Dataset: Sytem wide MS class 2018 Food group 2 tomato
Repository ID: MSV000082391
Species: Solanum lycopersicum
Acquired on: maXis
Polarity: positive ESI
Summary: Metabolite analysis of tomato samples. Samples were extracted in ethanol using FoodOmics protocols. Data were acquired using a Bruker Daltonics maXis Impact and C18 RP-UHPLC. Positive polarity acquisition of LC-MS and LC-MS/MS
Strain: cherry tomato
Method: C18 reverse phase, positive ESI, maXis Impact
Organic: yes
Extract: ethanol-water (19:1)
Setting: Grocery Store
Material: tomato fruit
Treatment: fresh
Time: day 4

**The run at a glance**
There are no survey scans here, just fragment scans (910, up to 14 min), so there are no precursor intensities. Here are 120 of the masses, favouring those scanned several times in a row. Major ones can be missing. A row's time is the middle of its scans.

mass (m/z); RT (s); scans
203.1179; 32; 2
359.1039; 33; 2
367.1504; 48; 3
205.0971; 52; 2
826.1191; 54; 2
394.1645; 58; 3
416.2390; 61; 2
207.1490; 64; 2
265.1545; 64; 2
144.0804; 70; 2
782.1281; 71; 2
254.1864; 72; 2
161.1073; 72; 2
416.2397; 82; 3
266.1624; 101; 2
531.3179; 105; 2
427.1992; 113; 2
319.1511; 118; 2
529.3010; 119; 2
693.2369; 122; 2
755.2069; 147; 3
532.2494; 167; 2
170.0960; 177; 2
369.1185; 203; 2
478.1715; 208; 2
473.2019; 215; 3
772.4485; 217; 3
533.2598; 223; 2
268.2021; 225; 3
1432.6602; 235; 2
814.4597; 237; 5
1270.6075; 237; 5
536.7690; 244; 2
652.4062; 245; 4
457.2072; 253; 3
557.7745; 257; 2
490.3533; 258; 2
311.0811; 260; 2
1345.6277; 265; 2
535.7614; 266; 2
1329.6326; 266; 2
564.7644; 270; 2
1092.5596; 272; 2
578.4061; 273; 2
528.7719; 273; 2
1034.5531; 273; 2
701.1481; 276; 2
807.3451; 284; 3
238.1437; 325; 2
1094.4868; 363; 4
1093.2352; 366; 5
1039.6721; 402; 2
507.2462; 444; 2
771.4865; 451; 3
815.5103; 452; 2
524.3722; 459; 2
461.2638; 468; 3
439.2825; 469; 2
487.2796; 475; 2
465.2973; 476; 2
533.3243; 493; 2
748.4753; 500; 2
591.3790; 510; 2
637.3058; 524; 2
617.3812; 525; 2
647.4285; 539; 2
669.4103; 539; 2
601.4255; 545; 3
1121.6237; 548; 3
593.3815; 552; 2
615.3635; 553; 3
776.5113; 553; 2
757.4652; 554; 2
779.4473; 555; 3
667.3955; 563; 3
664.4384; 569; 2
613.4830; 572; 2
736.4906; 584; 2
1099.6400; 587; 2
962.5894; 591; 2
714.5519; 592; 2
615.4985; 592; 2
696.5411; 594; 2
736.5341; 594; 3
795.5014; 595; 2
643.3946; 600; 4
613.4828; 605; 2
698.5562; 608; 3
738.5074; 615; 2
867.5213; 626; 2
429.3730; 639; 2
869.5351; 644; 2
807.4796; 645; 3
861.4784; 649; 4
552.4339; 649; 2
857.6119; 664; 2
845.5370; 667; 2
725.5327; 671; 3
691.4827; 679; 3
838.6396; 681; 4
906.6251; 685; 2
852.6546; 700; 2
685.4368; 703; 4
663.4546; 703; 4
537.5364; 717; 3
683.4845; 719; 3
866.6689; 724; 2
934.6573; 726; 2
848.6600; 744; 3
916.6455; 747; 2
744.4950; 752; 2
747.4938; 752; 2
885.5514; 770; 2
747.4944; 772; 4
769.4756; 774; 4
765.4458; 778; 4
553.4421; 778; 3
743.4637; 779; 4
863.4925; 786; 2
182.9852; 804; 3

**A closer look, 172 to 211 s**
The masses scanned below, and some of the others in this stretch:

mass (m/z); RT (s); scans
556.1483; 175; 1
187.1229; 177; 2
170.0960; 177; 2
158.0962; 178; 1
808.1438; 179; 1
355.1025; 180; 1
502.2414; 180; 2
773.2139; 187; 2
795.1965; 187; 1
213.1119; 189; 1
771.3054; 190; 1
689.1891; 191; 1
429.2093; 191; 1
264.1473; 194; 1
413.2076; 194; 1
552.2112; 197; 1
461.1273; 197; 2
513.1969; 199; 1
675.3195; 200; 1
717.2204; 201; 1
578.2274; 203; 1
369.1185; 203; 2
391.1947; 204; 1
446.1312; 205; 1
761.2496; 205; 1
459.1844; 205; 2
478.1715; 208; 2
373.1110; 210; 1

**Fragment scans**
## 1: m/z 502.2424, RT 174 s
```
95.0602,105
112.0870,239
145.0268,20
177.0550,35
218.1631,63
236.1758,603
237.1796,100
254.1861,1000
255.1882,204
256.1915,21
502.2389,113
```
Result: Ion formula probably C22H36N3O10+. Estimated probability 0.50.
Assigned peaks:
- m/z 95.0602 C5H7N2+
- m/z 112.0870 C5H10N3+
- m/z 236.1758 C13H22N3O+
- m/z 254.1861 C13H24N3O2+
- m/z 502.2389 C22H36N3O10+ precursor

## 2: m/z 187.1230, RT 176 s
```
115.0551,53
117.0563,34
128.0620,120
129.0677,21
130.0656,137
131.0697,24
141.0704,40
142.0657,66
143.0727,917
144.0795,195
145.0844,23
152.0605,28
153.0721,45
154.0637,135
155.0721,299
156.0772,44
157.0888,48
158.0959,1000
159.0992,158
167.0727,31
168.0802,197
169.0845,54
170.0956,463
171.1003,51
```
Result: [M+H]+ of C12H14N2; best candidate, uncertain: Tetrahydroharman, CC1NCCc2c1[nH]c1ccccc21. Estimated probability 0.63.
Assigned peaks:
- m/z 128.0620 C10H8+•
- m/z 130.0656 C9H8N+ loss of C3H7N
- m/z 142.0657 C10H8N+ loss of C2H7N
- m/z 143.0727 C10H9N+•
- m/z 155.0721 C11H9N+•
- m/z 158.0959 C11H12N+ loss of CH3N
- m/z 170.0956 C12H12N+ loss of NH3
Possible structures for C12H14N2 [M+H]+ (probability):
- 63% Tetrahydroharman, CC1NCCc2c1[nH]c1ccccc21
- 6% 1-methyl-2,3,4,5-tetrahydro-1H-pyrido[4,3-b]indole, CC1NCCc2[nH]c3ccccc3c21
- 31% none of these

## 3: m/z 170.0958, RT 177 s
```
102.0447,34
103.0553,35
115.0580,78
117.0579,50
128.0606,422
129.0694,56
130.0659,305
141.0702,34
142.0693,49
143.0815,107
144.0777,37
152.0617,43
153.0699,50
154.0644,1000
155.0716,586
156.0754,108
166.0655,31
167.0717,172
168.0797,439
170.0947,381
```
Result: Comes out with scan 2, and the two masses fit one molecule, C12H14N2, as [M+H]+ there and [M+H-NH3]+ here. That would make the ion C12H12N+.

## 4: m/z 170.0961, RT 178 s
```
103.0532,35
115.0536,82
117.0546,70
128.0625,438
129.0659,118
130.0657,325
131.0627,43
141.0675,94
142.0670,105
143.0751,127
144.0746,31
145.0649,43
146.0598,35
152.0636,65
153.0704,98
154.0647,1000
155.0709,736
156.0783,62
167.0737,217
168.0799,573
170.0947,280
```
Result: Comes out with scan 2, and the two masses fit one molecule, C12H14N2, as [M+H]+ there and [M+H-NH3]+ here. The ion is then C12H12N+.

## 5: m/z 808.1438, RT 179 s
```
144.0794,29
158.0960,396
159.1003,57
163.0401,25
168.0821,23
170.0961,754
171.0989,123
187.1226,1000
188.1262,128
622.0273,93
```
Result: Fragments with one fitting formula: 170.0961 C12H12N+, 158.0960 C11H12N+.

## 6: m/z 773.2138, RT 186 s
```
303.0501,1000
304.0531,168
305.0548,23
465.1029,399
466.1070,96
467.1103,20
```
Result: [M+H]+ of C33H40O21; a weak lead is CC1OC(OCC2OC(Oc3cc(O)c4c(=O)c(OC5OC(CO)C(O)C(O)C5O)c(-c5ccc(O)c(O)c5)oc4c3)C(O)C(O)C2O)C(O)C(O)C1O or something close to it. Estimated probability 0.53. Class: Flavonoids.
Assigned peaks:
- m/z 303.0501 C15H11O7+
- m/z 465.1029 C21H21O12+

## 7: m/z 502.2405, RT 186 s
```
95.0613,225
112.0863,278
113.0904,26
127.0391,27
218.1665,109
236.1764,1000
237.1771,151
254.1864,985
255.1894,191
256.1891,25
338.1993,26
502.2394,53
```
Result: Ion formula probably C22H36N3O10+. Estimated probability 0.50.
Assigned peaks:
- m/z 112.0863 C5H10N3+
- m/z 218.1665 C15H22O+•
- m/z 236.1764 C13H22N3O+
- m/z 254.1864 C13H24N3O2+
- m/z 502.2394 C22H36N3O10+ precursor

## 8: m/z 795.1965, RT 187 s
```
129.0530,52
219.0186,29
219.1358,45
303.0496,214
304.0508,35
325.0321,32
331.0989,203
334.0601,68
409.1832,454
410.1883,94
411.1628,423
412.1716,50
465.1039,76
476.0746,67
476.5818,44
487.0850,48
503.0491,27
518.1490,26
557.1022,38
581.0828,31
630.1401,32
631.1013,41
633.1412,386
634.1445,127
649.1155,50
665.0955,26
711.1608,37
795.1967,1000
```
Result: Appears at about the same time as scan 6, and together they fit one molecule, C33H40O21, as [M+H]+ there and [M+Na]+ here. That would make the ion C33H40NaO21+.
Assigned peaks:
- m/z 129.0530 C4H10NaO3+
- m/z 219.1358 C12H20NaO2+
- m/z 303.0496 C15H11O7+
- m/z 325.0321 C15H10NaO7+
- m/z 331.0989 C12H20NaO9+
- m/z 409.1832 C19H30NaO8+
- m/z 411.1628 C18H28NaO9+
- m/z 465.1039 C21H21O12+
- m/z 633.1412 C27H30NaO16+ loss of C6H10O5
- m/z 665.0955 C26H26NaO19+ loss of C7H14O2
- m/z 795.1967 C33H40NaO21+ precursor
Possible structures for C33H40O21 [M+Na]+ (probability):
- 8% CC1OC(OCC2OC(Oc3cc4c(=O)cc(OC5OC(CO)C(O)C(O)C5O)cc-4oc3-c3cc(O)c(O)c(O)c3)C(O)C(O)C2O)C(O)C(O)C1O
- 5% quercetin 3-rutinoside-7-galactoside, CC1OC(OCC2OC(Oc3c(-c4ccc(O)c(O)c4)oc4cc(OC5OC(CO)C(O)C(O)C5O)cc(O)c4c3=O)C(O)C(O)C2O)C(O)C(O)C1O
- 87% none of these

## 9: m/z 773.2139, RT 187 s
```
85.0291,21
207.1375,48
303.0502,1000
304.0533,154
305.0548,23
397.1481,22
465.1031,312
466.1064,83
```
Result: [M+H]+ of C33H40O21; a weak lead is CC1OC(OCC2OC(Oc3cc(O)c4c(=O)c(OC5OC(CO)C(O)C(O)C5O)c(-c5ccc(O)c(O)c5)oc4c3)C(O)C(O)C2O)C(O)C(O)C1O or something close to it. Estimated probability 0.53. Class: Flavonoids.
Assigned peaks:
- m/z 207.1375 C13H19O2+
- m/z 303.0502 C15H11O7+
- m/z 465.1031 C21H21O12+

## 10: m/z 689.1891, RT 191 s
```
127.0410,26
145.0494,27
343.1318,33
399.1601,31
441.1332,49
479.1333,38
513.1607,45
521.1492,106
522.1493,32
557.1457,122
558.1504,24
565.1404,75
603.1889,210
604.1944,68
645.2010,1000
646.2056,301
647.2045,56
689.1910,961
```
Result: C27H38NaO19+; most likely C27H38O19 as [M+Na]+. No structure assigned. Estimated probability 0.81. Class: Organooxygen compounds.
Assigned peaks:
- m/z 513.1607 C23H29O13+ loss of C4H9NaO6
- m/z 557.1457 C22H30NaO15+ loss of C5H8O4
- m/z 565.1404 C22H29O17+ loss of C5H9NaO2
- m/z 603.1889 C24H36NaO16+ loss of C3H2O3
- m/z 645.2010 C26H38NaO17+ loss of CO2
- m/z 689.1910 C27H38NaO19+ precursor

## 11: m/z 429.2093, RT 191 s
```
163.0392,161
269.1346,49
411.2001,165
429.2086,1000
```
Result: C19H34NaO9+; most likely C19H34O9 as [M+Na]+. No structure assigned. A better scan would help confirm this. Estimated probability 0.75.
Assigned peaks:
- m/z 163.0392 C9H7O3+
- m/z 269.1346 C12H22NaO5+ loss of C7H12O4
- m/z 411.2001 C19H32NaO8+ loss of H2O
- m/z 429.2086 C19H34NaO9+ precursor

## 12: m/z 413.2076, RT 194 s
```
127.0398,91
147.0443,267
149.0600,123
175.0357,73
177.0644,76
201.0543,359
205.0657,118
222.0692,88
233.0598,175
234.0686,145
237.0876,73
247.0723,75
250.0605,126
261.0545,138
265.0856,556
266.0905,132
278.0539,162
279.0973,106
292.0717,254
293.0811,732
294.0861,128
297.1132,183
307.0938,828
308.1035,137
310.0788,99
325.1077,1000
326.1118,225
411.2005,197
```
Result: C23H29N2O5+; most likely C23H28N2O5 as [M+H]+. No structure assigned.

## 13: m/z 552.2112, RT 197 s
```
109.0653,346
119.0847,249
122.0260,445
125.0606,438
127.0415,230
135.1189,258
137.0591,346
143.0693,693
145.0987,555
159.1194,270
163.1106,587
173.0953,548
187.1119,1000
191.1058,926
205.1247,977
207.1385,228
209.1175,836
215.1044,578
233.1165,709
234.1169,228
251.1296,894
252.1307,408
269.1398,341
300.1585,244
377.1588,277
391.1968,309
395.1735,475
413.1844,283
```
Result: Ion formula probably C23H38NO12S+. Estimated probability 0.76.
Assigned peaks:
- m/z 109.0653 C7H9O+
- m/z 119.0847 C9H11+
- m/z 122.0260 C3H8NO2S+
- m/z 125.0606 C7H9O2+
- m/z 127.0415 C9H5N+•
- m/z 137.0591 C8H9O2+
- m/z 143.0693 C7H11O3+
- m/z 159.1194 C9H19S+
- m/z 173.0953 C12H13O+
- m/z 187.1119 C13H15O+
- m/z 191.1058 C12H15O2+
- m/z 205.1247 C10H21O2S+
- m/z 207.1385 C13H19O2+
- m/z 209.1175 C12H17O3+
- m/z 233.1165 C14H17O3+
- m/z 251.1296 C17H17NO+•
- m/z 269.1398 C17H19NO2+•
- m/z 300.1585 C18H22NO3+
- m/z 377.1588 C20H25O7+
- m/z 391.1968 C18H31O9+ loss of C5H7NO3S
- m/z 395.1735 C17H31O8S+ loss of C6H7NO4
- m/z 413.1844 C17H33O9S+ loss of C6H5NO3

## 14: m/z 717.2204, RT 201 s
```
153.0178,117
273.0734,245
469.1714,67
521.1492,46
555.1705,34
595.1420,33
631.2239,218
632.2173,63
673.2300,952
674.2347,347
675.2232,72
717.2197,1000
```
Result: C29H42NaO19+; most likely C29H42O19 as [M+Na]+. No structure assigned. Estimated probability 0.79.
Assigned peaks:
- m/z 153.0178 C7H5O4+
- m/z 273.0734 C13H14NaO5+
- m/z 469.1714 C22H29O11+
- m/z 631.2239 C28H39O16+ loss of CH3NaO3
- m/z 673.2300 C28H42NaO17+ loss of CO2
- m/z 717.2197 C29H42NaO19+ precursor

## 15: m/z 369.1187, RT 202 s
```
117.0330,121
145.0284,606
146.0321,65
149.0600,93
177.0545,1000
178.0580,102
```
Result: [M+H]+ of C17H20O9; best candidate, uncertain: 3-O-Feruloylquinic acid, COc1cc(C=CC(=O)OC2CC(O)(C(=O)O)CC(O)C2O)ccc1O. Estimated probability 0.69. Class: Organooxygen compounds.
Assigned peaks:
- m/z 117.0330 C8H5O+
- m/z 145.0284 C9H5O2+
- m/z 149.0600 C9H9O2+
- m/z 177.0545 C10H9O3+ loss of C7H12O6
Possible structures for C17H20O9 [M+H]+ (probability):
- 69% 3-O-Feruloylquinic acid, COc1cc(C=CC(=O)OC2CC(O)(C(=O)O)CC(O)C2O)ccc1O
- 8% COc1ccc(C=CC(=O)OC2CC(O)(C(=O)O)CC(O)C2O)cc1O
- 4% 4-Feruloylquinic acid, COc1cc(C=CC(=O)OC2C(O)CC(O)(C(=O)O)CC2O)ccc1O
- 19% none of these

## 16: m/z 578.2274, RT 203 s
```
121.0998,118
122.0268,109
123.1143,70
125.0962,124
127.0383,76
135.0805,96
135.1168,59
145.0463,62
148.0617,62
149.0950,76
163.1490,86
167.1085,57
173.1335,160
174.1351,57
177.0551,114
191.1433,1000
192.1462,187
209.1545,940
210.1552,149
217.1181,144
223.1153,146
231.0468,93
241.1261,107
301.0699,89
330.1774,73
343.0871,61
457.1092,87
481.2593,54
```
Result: Fragments with one fitting formula: 148.0617 C6H6N5+, 135.1168 C10H15+, 135.0805 C9H11O+, 125.0962 C8H13O+.

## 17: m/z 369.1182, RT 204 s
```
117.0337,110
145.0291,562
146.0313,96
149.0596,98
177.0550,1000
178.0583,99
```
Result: [M+H]+ of C17H20O9; best candidate, uncertain: 3-O-Feruloylquinic acid, COc1cc(C=CC(=O)OC2CC(O)(C(=O)O)CC(O)C2O)ccc1O. Estimated probability 0.68. Class: Organooxygen compounds.
Assigned peaks:
- m/z 117.0337 C8H5O+
- m/z 145.0291 C9H5O2+
- m/z 149.0596 C9H9O2+
- m/z 177.0550 C10H9O3+ loss of C7H12O6
Possible structures for C17H20O9 [M+H]+ (probability):
- 68% 3-O-Feruloylquinic acid, COc1cc(C=CC(=O)OC2CC(O)(C(=O)O)CC(O)C2O)ccc1O
- 8% COc1ccc(C=CC(=O)OC2CC(O)(C(=O)O)CC(O)C2O)cc1O
- 4% 4-Feruloylquinic acid, COc1cc(C=CC(=O)OC2C(O)CC(O)(C(=O)O)CC2O)ccc1O
- 20% none of these

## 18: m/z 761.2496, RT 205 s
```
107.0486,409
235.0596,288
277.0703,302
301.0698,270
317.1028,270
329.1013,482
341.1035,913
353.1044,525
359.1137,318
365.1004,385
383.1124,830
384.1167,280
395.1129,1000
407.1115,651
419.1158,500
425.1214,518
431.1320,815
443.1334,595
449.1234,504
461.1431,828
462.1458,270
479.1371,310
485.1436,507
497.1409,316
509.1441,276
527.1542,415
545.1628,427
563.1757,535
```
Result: C33H45O20+; most likely C33H44O20 as [M+H]+. No structure assigned.

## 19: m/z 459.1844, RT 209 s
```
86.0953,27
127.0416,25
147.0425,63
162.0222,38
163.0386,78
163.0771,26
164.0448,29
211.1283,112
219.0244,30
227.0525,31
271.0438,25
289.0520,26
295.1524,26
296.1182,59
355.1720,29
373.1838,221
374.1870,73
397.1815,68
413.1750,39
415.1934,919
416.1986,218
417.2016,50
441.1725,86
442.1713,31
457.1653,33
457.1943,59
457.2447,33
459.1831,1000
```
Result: C19H32NaO11+; most likely C19H32O11 as [M+Na]+. No structure assigned. Estimated probability 0.88.
Assigned peaks:
- m/z 147.0425 C7H8NaO2+
- m/z 163.0386 C9H7O3+
- m/z 373.1838 C16H30NaO8+ loss of C3H2O3
- m/z 397.1815 C18H30NaO8+ loss of CH2O3
- m/z 415.1934 C18H32NaO9+ loss of CO2
- m/z 441.1725 C19H30NaO10+ loss of H2O
- m/z 459.1831 C19H32NaO11+ precursor

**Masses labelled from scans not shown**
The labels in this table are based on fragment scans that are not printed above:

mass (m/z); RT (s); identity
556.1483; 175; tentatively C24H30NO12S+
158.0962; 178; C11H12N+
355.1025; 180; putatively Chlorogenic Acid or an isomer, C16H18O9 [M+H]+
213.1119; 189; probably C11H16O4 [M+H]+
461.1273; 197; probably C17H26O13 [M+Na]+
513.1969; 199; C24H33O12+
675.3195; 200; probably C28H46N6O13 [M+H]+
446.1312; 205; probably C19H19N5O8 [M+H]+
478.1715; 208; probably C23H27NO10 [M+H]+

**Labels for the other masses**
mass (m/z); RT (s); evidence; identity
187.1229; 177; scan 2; tentatively Tetrahydroharman, C12H14N2 [M+H]+
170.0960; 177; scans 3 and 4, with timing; probably [M+H-NH3]+ of the molecule that gives 187.1229 (tentatively Tetrahydroharman)
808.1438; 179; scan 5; unknown
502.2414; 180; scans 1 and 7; tentatively C22H36N3O10+
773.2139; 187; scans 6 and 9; tentatively CC1OC(OCC2OC(Oc3cc(O)c4c(=O)c(OC5OC(CO)C(O)C(O)C5O)c(-c5ccc(O)c(O)c5)oc4c3)C(O)C(O)C2O)C(O)C(O)C1O or an isomer, C33H40O21 [M+H]+
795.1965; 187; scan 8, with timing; probably [M+Na]+ of the molecule that gives 773.2139 (C33H40O21)
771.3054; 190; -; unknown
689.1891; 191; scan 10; probably C27H38O19 [M+Na]+
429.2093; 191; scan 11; probably C19H34O9 [M+Na]+
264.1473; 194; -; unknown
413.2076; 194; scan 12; probably C23H28N2O5 [M+H]+
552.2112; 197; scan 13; tentatively C23H38NO12S+
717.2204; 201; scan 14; probably C29H42O19 [M+Na]+
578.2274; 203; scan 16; unknown
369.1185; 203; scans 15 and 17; tentatively 3-O-Feruloylquinic acid, C17H20O9 [M+H]+
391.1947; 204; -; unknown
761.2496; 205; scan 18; probably C33H44O20 [M+H]+
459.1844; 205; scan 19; probably C19H32O11 [M+Na]+
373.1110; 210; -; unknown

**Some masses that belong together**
- At 177 s, 2 masses probably come from one molecule, tentatively Tetrahydroharman (C12H14N2): 187.1229 [M+H]+ and 170.0960 [M+H-NH3]+.
- At 187 s, 2 masses probably come from one molecule, tentatively CC1OC(OCC2OC(Oc3cc(O)c4c(=O)c(OC5OC(CO)C(O)C(O)C5O)c(-c5ccc(O)c(O)c5)oc4c3)C(O)C(O)C2O)C(O)C(O)C1O or an isomer (C33H40O21): 773.2139 [M+H]+ and 795.1965 [M+Na]+.